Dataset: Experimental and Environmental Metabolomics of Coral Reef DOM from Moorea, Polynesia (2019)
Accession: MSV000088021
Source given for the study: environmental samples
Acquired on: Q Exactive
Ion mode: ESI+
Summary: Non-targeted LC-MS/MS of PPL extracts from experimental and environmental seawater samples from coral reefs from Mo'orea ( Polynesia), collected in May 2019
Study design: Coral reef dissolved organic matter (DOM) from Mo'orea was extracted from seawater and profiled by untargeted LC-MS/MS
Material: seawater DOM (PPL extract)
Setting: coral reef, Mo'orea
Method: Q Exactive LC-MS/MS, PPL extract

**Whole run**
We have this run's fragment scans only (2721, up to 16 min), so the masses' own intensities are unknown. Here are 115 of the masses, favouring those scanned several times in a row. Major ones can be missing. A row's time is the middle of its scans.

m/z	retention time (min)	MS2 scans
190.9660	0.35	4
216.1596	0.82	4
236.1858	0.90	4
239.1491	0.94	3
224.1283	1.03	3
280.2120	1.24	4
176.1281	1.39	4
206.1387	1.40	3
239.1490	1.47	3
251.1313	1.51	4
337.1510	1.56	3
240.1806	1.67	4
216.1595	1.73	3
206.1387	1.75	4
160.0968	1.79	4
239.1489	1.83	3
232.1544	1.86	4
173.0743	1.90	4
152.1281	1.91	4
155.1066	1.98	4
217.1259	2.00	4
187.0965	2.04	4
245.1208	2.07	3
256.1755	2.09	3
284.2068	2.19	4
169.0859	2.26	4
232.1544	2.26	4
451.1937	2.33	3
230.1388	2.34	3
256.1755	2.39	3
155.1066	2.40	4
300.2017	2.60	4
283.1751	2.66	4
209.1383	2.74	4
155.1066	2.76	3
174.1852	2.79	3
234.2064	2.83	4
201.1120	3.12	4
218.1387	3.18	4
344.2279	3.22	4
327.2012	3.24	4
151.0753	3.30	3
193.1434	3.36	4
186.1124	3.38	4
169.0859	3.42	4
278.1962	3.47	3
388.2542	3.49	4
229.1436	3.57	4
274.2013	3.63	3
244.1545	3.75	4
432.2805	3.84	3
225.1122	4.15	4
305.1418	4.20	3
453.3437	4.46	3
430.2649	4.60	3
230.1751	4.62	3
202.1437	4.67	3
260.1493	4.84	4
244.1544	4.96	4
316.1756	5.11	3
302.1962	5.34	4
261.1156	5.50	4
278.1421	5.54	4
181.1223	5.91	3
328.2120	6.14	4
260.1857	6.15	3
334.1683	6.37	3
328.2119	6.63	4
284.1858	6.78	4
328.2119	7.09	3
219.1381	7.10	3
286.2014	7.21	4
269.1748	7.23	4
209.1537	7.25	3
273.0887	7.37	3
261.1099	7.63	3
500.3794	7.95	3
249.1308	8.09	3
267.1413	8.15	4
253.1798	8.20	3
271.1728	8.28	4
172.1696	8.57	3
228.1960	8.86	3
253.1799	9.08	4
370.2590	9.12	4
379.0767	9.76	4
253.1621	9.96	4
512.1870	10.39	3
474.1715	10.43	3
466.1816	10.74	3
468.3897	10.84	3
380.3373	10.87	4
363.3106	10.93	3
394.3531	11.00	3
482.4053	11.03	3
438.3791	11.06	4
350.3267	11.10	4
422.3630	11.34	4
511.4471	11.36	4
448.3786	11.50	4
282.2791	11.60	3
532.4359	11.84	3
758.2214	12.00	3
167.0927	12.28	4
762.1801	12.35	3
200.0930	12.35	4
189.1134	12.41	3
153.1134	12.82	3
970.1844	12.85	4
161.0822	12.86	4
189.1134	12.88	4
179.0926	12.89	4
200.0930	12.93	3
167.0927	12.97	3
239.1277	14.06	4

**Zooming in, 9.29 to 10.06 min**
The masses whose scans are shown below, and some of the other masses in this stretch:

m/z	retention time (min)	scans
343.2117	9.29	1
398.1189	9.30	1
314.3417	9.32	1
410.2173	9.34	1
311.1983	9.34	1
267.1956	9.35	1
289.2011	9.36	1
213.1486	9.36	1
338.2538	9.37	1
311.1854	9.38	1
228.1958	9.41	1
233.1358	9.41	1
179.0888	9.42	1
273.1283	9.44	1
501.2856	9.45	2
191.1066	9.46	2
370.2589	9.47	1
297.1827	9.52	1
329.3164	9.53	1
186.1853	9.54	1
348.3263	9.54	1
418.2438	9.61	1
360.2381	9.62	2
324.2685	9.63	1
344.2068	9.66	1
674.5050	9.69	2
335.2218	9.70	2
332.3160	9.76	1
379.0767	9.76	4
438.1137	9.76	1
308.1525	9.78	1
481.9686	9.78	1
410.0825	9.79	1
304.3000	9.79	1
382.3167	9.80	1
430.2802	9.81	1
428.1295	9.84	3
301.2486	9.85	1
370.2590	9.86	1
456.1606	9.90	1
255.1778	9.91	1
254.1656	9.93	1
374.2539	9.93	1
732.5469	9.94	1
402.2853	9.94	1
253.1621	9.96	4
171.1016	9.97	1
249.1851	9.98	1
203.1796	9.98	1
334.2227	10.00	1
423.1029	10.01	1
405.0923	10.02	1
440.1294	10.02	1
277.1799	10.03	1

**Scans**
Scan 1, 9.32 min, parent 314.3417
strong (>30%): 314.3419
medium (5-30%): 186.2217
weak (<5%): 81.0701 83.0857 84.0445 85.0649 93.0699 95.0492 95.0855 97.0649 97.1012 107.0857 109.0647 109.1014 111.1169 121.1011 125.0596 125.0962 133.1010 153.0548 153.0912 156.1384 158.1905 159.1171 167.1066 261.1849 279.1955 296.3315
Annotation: Ion formula probably C20H44NO+.
Fragment ions: 314.3419 precursor | 296.3315 C20H42N+ loss of H2O | 186.2217 C12H28N+ | 158.1905 C10H24N+ | 111.1169 C8H15+ | 109.1014 C8H13+ | 97.1012 C7H13+ | 95.0855 C7H11+ | 85.0649 C5H9O+ | 83.0857 C6H11+ | 81.0701 C6H9+

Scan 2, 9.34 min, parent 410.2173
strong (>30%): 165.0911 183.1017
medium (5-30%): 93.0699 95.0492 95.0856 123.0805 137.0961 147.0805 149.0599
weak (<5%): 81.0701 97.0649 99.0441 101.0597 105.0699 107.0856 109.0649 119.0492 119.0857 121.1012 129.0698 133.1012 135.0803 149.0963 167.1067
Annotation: C21H32NO7+; most likely C21H28O7 as [M+NH4]+. No structure assigned.
Fragment ions: 183.1017 C10H15O3+ | 165.0911 C10H13O2+ | 149.0599 C9H9O2+ | 147.0805 C10H11O+ | 137.0961 C9H13O+ | 119.0857 C9H11+ | 109.0649 C7H9O+ | 105.0699 C8H9+ | 99.0441 C5H7O2+ | 95.0856 C7H11+ | 95.0492 C6H7O+ | 93.0699 C7H9+

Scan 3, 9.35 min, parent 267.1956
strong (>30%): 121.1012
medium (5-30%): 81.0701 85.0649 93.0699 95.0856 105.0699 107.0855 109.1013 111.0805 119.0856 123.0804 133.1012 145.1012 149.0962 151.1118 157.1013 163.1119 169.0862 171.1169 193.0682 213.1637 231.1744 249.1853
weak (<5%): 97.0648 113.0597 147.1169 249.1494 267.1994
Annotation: Composition C16H27O3+; not identified further.
Fragment ions: 249.1853 C16H25O2+ loss of H2O | 231.1744 C16H23O+ loss of 2 H2O | 213.1637 C16H21+ loss of 3 H2O | 171.1169 C13H15+ | 169.0862 C9H13O3+ loss of C7H14 | 163.1119 C11H15O+ | 151.1118 C10H15O+ | 149.0962 C10H13O+ | 147.1169 C11H15+ | 145.1012 C11H13+ | 119.0856 C9H11+ | 113.0597 C6H9O2+ | 111.0805 C7H11O+ | 109.1013 C8H13+ | 107.0855 C8H11+ | 105.0699 C8H9+ | 97.0648 C6H9O+ | 95.0856 C7H11+ | 93.0699 C7H9+ | 85.0649 C5H9O+ | 81.0701 C6H9+

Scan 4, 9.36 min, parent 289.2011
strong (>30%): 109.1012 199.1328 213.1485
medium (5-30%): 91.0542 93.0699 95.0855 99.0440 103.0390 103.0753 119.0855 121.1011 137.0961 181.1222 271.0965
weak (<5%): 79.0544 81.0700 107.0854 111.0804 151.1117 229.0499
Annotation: C15H29O5+; most likely C15H28O5 as [M+H]+. No structure assigned.
Fragment ions: 213.1485 C12H21O3+ loss of C3H8O2 | 199.1328 C11H19O3+ loss of C4H10O2 | 151.1117 C10H15O+ | 137.0961 C9H13O+ | 119.0855 C9H11+ | 109.1012 C8H13+ | 103.0753 C5H11O2+ | 103.0390 C4H7O3+ | 99.0440 C5H7O2+ | 95.0855 C7H11+ | 93.0699 C7H9+ | 91.0542 C7H7+ | 81.0700 C6H9+

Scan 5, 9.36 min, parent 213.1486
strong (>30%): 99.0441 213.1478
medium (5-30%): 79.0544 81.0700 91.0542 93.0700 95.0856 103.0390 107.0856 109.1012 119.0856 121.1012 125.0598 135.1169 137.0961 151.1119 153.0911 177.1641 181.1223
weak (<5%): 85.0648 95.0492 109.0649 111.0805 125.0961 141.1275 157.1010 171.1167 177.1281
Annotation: Composition C12H21O3+; not identified further.
Fragment ions: 213.1478 precursor | 181.1223 C11H17O2+ loss of CH4O | 153.0911 C9H13O2+ loss of C3H8O | 151.1119 C10H15O+ loss of C2H6O2 | 137.0961 C9H13O+ loss of C3H8O2 | 135.1169 C10H15+ loss of C2H6O3 | 125.0598 C7H9O2+ loss of C5H12O | 119.0856 C9H11+ | 111.0805 C7H11O+ | 109.1012 C8H13+ | 109.0649 C7H9O+ | 107.0856 C8H11+ | 103.0390 C4H7O3+ | 99.0441 C5H7O2+ | 95.0856 C7H11+ | 93.0700 C7H9+ | 91.0542 C7H7+ | 81.0700 C6H9+ | 79.0544 C6H7+

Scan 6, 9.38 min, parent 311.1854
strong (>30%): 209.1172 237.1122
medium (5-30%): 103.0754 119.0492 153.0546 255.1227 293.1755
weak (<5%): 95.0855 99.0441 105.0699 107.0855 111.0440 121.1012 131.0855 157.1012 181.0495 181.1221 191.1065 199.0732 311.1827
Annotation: Composition C17H27O5+; not identified further.
Fragment ions: 311.1827 precursor | 293.1755 C17H25O4+ loss of H2O | 255.1227 C13H19O5+ loss of C4H8 | 237.1122 C13H17O4+ loss of C4H10O | 209.1172 C12H17O3+ | 191.1065 C12H15O2+ | 181.0495 C9H9O4+ | 157.1012 C12H13+ | 153.0546 C8H9O3+ | 119.0492 C8H7O+ | 111.0440 C6H7O2+ | 103.0754 C5H11O2+

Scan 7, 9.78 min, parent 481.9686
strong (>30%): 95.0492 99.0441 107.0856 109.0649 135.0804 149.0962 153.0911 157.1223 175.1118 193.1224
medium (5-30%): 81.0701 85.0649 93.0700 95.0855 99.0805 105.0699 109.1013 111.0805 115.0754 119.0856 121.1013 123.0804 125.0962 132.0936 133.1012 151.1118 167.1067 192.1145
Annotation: Fragments with one fitting formula: 167.1067 C10H15O2+, 157.1223 C9H17O2+, 153.0911 C9H13O2+, 151.1118 C10H15O+, 149.0962 C10H13O+, 135.0804 C9H11O+, 125.0962 C8H13O+, 119.0856 C9H11+, 115.0754 C6H11O2+, 111.0805 C7H11O+, 109.1013 C8H13+, 109.0649 C7H9O+, 107.0856 C8H11+, 105.0699 C8H9+, 99.0805 C6H11O+, 99.0441 C5H7O2+, 95.0855 C7H11+, 95.0492 C6H7O+, 93.0700 C7H9+, 85.0649 C5H9O+, 81.0701 C6H9+. No formula scored well. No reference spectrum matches.

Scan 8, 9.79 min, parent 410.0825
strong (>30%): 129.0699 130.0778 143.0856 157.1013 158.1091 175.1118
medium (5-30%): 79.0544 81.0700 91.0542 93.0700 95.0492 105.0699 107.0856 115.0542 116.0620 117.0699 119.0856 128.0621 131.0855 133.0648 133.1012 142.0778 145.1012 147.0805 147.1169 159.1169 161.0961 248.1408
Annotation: Fragments with one fitting formula: 159.1169 C12H15+, 157.1013 C12H13+, 147.1169 C11H15+, 145.1012 C11H13+, 143.0856 C11H11+, 131.0855 C10H11+, 129.0699 C10H9+, 119.0856 C9H11+, 117.0699 C9H9+, 115.0542 C9H7+, 107.0856 C8H11+, 105.0699 C8H9+, 95.0492 C6H7O+, 93.0700 C7H9+, 91.0542 C7H7+, 81.0700 C6H9+, 79.0544 C6H7+. Commonly read as 91.0542 (benzyl or tropylium), though other structures fit. Candidate ion formulas, none certain: C22H18Cl2N3O+ 0.43; C19H21ClNO5S+ 0.13; C16H16N3O10+ 0.10. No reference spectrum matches.

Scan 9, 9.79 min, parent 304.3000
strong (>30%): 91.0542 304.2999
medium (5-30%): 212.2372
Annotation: Benzododecinium, CCCCCCCCCCCC[N+](C)(C)Cc1ccccc1 or a close isomer (C21H38N, [M]+).
Fragment ions: 304.2999 precursor | 212.2372 C14H30N+ loss of C7H8 | 91.0542 C7H7+

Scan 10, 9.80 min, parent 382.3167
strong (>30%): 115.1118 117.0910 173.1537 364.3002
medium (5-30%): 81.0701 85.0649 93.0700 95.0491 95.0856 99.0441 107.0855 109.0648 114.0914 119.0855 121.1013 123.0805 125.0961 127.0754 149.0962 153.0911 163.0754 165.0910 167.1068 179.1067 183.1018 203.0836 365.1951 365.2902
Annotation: Mass differences fit NH3 to 365.2902. Fragments with one fitting formula: 173.1537 C10H21O2+, 167.1068 C10H15O2+, 165.0910 C10H13O2+, 153.0911 C9H13O2+, 149.0962 C10H13O+, 127.0754 C7H11O2+, 125.0961 C8H13O+, 119.0855 C9H11+, 117.0910 C6H13O2+, 115.1118 C7H15O+, 114.0914 C6H12NO+, 109.0648 C7H9O+, 107.0855 C8H11+, 99.0441 C5H7O2+, 95.0856 C7H11+, 95.0491 C6H7O+, 93.0700 C7H9+, 85.0649 C5H9O+, 81.0701 C6H9+. No formula scored well. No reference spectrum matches.

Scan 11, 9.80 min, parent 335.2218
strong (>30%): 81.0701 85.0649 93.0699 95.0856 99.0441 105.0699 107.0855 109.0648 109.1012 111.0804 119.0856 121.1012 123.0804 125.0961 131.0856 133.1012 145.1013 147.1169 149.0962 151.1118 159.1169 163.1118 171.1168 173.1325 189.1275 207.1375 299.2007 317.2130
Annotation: Composition C20H31O4+; not identified further.
Fragment ions: 299.2007 C20H27O2+ loss of 2 H2O | 207.1375 C13H19O2+ | 189.1275 C13H17O+ | 173.1325 C13H17+ | 171.1168 C13H15+ | 163.1118 C11H15O+ | 159.1169 C12H15+ | 151.1118 C10H15O+ | 149.0962 C10H13O+ | 147.1169 C11H15+ | 145.1013 C11H13+ | 131.0856 C10H11+ | 125.0961 C8H13O+ | 119.0856 C9H11+ | 111.0804 C7H11O+ | 109.1012 C8H13+ | 109.0648 C7H9O+ | 107.0855 C8H11+ | 105.0699 C8H9+ | 99.0441 C5H7O2+ | 95.0856 C7H11+ | 93.0699 C7H9+ | 85.0649 C5H9O+ | 81.0701 C6H9+

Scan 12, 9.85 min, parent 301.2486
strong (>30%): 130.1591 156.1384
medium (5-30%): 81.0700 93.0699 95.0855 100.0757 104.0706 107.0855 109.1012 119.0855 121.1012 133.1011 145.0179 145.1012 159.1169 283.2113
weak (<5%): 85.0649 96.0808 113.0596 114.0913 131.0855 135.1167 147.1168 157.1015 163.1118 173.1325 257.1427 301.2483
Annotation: Candidate ion formulas, none certain: C16H33N2O3+ 0.62. The first would be C16H32N2O3 as [M+H]+. Assuming C16H33N2O3+: assigned ions: 159.1169 C12H15+, 157.1015 C12H13+, 156.1384 C9H18NO+, 147.1168 C11H15+, 145.1012 C11H13+, 130.1591 C8H20N+, 119.0855 C9H11+, 109.1012 C8H13+, 107.0855 C8H11+, 104.0706 C4H10NO2+, 100.0757 C5H10NO+, 95.0855 C7H11+, 93.0699 C7H9+, 85.0649 C5H9O+, 81.0700 C6H9+. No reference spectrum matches.

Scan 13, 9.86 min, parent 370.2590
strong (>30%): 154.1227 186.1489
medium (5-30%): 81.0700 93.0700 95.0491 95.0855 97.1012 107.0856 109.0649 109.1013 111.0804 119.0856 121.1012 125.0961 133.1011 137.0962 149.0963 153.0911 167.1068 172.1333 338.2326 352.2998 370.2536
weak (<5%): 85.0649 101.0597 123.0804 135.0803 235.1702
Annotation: C20H36NO5+; most likely C20H35NO5 as [M+H]+. No structure assigned.
Fragment ions: 338.2326 C19H32NO4+ loss of CH4O | 235.1702 C15H23O2+ | 186.1489 C10H20NO2+ | 172.1333 C9H18NO2+ | 167.1068 C10H15O2+ | 154.1227 C9H16NO+ | 153.0911 C9H13O2+ | 149.0963 C10H13O+ | 137.0962 C9H13O+ | 135.0803 C9H11O+ | 125.0961 C8H13O+ | 119.0856 C9H11+ | 111.0804 C7H11O+ | 109.1013 C8H13+ | 109.0649 C7H9O+ | 107.0856 C8H11+ | 101.0597 C5H9O2+ | 97.1012 C7H13+ | 95.0855 C7H11+ | 95.0491 C6H7O+ | 93.0700 C7H9+ | 85.0649 C5H9O+ | 81.0700 C6H9+

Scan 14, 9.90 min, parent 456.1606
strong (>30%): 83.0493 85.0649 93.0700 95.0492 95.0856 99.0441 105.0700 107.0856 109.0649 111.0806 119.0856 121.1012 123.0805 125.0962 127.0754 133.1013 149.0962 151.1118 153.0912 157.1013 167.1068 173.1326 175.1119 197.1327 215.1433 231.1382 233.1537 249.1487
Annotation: Fragments with one fitting formula: 173.1326 C13H17+, 167.1068 C10H15O2+, 157.1013 C12H13+, 153.0912 C9H13O2+, 151.1118 C10H15O+, 149.0962 C10H13O+, 127.0754 C7H11O2+, 125.0962 C8H13O+, 119.0856 C9H11+, 111.0806 C7H11O+, 109.0649 C7H9O+, 107.0856 C8H11+, 105.0700 C8H9+, 99.0441 C5H7O2+, 95.0856 C7H11+, 95.0492 C6H7O+, 93.0700 C7H9+, 85.0649 C5H9O+, 83.0493 C5H7O+. Candidate ion formulas, none certain: C28H23FNO4+ 0.17; C31H22NO3+ 0.15. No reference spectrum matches.

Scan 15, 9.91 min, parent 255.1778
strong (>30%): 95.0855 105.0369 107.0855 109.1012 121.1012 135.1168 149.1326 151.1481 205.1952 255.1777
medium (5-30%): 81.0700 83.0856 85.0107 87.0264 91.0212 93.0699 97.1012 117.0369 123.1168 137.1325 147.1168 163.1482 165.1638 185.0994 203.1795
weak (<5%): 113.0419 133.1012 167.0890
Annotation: Ion formula probably C15H27OS+.
Fragment ions: 255.1777 precursor | 205.1952 C15H25+ loss of H2OS | 203.1795 C15H23+ | 185.0994 C10H17OS+ loss of C5H10 | 165.1638 C12H21+ loss of C3H6OS | 163.1482 C12H19+ loss of C3H8OS | 151.1481 C11H19+ | 149.1326 C11H17+ | 147.1168 C11H15+ | 137.1325 C10H17+ | 135.1168 C10H15+ | 123.1168 C9H15+ | 117.0369 C5H9OS+ | 113.0419 C6H9S+ | 109.1012 C8H13+ | 107.0855 C8H11+ | 105.0369 C4H9OS+ | 97.1012 C7H13+ | 95.0855 C7H11+ | 93.0699 C7H9+ | 91.0212 C3H7OS+ | 87.0264 C4H7S+ | 85.0107 C4H5S+ | 83.0856 C6H11+ | 81.0700 C6H9+

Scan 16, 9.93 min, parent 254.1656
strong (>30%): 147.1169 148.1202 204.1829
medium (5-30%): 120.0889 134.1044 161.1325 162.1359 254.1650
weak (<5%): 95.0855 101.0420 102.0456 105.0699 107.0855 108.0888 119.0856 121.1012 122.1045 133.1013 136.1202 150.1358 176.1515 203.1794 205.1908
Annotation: Ion formula probably C15H25OS+. What was isolated is the M+1 isotope of that ion.

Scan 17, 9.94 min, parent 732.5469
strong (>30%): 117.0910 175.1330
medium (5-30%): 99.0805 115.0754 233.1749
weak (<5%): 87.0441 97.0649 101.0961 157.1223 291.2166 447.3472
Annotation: Likely PPG (12), CC(O)COC(C)COC(C)COC(C)COC(C)COC(C)COC(C)COC(C)COC(C)COC(C)COC(C)COC(C)CO (C36H74O13, [M+NH4]+).
Fragment ions: 233.1749 C12H25O4+ | 175.1330 C9H19O3+ | 117.0910 C6H13O2+ | 115.0754 C6H11O2+ | 101.0961 C6H13O+ | 99.0805 C6H11O+
Candidates for C36H74O13 [M+NH4]+, with the chance of each: PPG (12), CC(O)COC(C)COC(C)COC(C)COC(C)COC(C)COC(C)COC(C)COC(C)COC(C)COC(C)COC(C)CO (89%) | something else (11%)

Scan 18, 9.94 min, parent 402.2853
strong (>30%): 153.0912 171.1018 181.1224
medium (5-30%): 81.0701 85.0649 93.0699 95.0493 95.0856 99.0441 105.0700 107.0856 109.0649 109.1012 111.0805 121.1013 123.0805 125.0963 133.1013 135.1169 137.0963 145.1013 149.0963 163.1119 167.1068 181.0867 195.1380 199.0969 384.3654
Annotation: C21H40NO6+; most likely C21H36O6 as [M+NH4]+. No structure assigned.
Fragment ions: 199.0969 C10H15O4+ | 195.1380 C12H19O2+ | 181.1224 C11H17O2+ | 181.0867 C10H13O3+ | 171.1018 C9H15O3+ | 167.1068 C10H15O2+ | 163.1119 C11H15O+ | 153.0912 C9H13O2+ | 149.0963 C10H13O+ | 145.1013 C11H13+ | 137.0963 C9H13O+ | 135.1169 C10H15+ | 125.0963 C8H13O+ | 111.0805 C7H11O+ | 109.1012 C8H13+ | 109.0649 C7H9O+ | 107.0856 C8H11+ | 105.0700 C8H9+ | 99.0441 C5H7O2+ | 95.0856 C7H11+ | 95.0493 C6H7O+ | 93.0699 C7H9+ | 85.0649 C5H9O+ | 81.0701 C6H9+

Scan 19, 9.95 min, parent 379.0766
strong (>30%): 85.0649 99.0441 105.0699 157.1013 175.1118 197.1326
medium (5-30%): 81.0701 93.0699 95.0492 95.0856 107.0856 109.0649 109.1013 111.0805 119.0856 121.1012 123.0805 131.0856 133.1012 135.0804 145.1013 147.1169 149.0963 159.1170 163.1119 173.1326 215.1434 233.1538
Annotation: Fragments with one fitting formula: 173.1326 C13H17+, 163.1119 C11H15O+, 159.1170 C12H15+, 157.1013 C12H13+, 149.0963 C10H13O+, 147.1169 C11H15+, 145.1013 C11H13+, 135.0804 C9H11O+, 131.0856 C10H11+, 119.0856 C9H11+, 111.0805 C7H11O+, 109.1013 C8H13+, 109.0649 C7H9O+, 107.0856 C8H11+, 105.0699 C8H9+, 99.0441 C5H7O2+, 95.0856 C7H11+, 95.0492 C6H7O+, 93.0699 C7H9+, 85.0649 C5H9O+, 81.0701 C6H9+. Candidate ion formulas, none certain: C19H20ClO4S+ 0.09. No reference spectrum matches.

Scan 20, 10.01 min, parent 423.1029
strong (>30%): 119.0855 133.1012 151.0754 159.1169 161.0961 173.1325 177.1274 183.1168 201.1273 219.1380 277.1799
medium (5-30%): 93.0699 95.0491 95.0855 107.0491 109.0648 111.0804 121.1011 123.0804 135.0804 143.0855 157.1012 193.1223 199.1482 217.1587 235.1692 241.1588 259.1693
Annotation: Fragments with one fitting formula: 173.1325 C13H17+, 159.1169 C12H15+, 157.1012 C12H13+, 151.0754 C9H11O2+, 143.0855 C11H11+, 135.0804 C9H11O+, 119.0855 C9H11+, 111.0804 C7H11O+, 109.0648 C7H9O+, 107.0491 C7H7O+, 95.0855 C7H11+, 95.0491 C6H7O+, 93.0699 C7H9+. No formula scored well. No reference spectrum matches.

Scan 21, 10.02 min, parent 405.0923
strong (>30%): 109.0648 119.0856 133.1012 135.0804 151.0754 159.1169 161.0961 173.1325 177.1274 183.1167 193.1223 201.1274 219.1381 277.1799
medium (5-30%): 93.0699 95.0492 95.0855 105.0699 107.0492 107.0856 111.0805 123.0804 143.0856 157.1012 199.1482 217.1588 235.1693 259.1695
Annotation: Fragments with one fitting formula: 173.1325 C13H17+, 159.1169 C12H15+, 157.1012 C12H13+, 151.0754 C9H11O2+, 143.0856 C11H11+, 135.0804 C9H11O+, 119.0856 C9H11+, 111.0805 C7H11O+, 109.0648 C7H9O+, 107.0856 C8H11+, 107.0492 C7H7O+, 105.0699 C8H9+, 95.0855 C7H11+, 95.0492 C6H7O+, 93.0699 C7H9+. No formula scored well. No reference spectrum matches.

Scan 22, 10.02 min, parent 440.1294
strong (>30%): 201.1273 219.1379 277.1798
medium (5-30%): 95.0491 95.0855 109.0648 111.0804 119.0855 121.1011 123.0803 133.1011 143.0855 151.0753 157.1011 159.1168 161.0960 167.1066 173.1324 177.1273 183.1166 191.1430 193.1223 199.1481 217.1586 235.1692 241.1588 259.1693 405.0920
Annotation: Mass differences fit H2O + NH3 to 405.0920. Fragments with one fitting formula: 173.1324 C13H17+, 159.1168 C12H15+, 157.1011 C12H13+, 151.0753 C9H11O2+, 143.0855 C11H11+, 119.0855 C9H11+, 111.0804 C7H11O+, 109.0648 C7H9O+, 95.0855 C7H11+, 95.0491 C6H7O+. Candidate ion formulas, none certain: C14H28NNaO11P+ 0.21. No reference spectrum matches.

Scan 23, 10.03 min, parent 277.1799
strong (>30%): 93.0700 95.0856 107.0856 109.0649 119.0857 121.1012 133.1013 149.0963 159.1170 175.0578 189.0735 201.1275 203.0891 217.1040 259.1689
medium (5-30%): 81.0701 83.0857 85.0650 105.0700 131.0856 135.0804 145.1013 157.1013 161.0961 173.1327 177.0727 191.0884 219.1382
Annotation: Ion formula probably C17H25O3+.
Fragment ions: 259.1689 C17H23O2+ loss of H2O | 219.1382 C14H19O2+ loss of C3H6O | 201.1275 C14H17O+ loss of C3H8O2 | 173.1327 C13H17+ | 161.0961 C11H13O+ | 159.1170 C12H15+ | 157.1013 C12H13+ | 149.0963 C10H13O+ | 145.1013 C11H13+ | 135.0804 C9H11O+ | 131.0856 C10H11+ | 119.0857 C9H11+ | 109.0649 C7H9O+ | 107.0856 C8H11+ | 105.0700 C8H9+ | 95.0856 C7H11+ | 93.0700 C7H9+ | 85.0650 C5H9O+ | 83.0857 C6H11+ | 81.0701 C6H9+

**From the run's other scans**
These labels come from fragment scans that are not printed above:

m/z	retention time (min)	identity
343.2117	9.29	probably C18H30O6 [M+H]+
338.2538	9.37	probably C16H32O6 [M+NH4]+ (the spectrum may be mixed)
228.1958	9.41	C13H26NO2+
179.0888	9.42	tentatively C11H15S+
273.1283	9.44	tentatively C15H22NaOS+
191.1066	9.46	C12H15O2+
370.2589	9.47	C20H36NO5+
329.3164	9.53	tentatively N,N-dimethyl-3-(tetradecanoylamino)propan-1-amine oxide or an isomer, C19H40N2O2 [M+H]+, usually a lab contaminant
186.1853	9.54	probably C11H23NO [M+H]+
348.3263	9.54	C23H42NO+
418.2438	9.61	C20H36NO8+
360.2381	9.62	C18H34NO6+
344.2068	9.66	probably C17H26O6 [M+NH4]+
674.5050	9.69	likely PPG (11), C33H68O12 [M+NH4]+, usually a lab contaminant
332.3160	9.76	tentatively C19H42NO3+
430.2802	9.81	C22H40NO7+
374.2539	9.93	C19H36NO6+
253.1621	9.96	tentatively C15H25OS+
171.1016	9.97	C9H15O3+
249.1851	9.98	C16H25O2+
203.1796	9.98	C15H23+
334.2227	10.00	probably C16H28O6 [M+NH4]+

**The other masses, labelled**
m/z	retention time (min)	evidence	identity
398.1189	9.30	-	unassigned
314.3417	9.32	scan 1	tentatively C20H44NO+
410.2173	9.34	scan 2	probably C21H28O7 [M+NH4]+
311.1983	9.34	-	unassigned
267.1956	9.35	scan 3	C16H27O3+
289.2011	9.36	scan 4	probably C15H28O5 [M+H]+
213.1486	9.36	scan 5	C12H21O3+
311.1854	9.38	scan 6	C17H27O5+
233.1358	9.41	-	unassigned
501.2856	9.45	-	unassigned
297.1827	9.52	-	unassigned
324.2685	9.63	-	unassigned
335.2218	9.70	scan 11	C20H31O4+
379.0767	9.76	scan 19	unassigned
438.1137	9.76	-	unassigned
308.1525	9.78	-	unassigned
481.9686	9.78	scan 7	unassigned
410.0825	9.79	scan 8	unassigned
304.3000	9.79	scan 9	Benzododecinium or an isomer, C21H38N [M]+, usually a lab contaminant
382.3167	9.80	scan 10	unassigned
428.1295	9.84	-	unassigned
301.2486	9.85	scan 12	unassigned
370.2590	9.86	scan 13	probably C20H35NO5 [M+H]+
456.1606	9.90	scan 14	unassigned
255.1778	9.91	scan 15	tentatively C15H27OS+
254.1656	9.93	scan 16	perhaps an isotope peak of C15H25OS+
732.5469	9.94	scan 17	likely PPG (12), C36H74O13 [M+NH4]+, usually a lab contaminant
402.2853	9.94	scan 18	probably C21H36O6 [M+NH4]+
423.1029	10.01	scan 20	unassigned
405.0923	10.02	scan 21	unassigned
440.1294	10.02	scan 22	unassigned
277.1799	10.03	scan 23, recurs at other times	tentatively C17H25O3+ (perhaps background, or a peak's tail)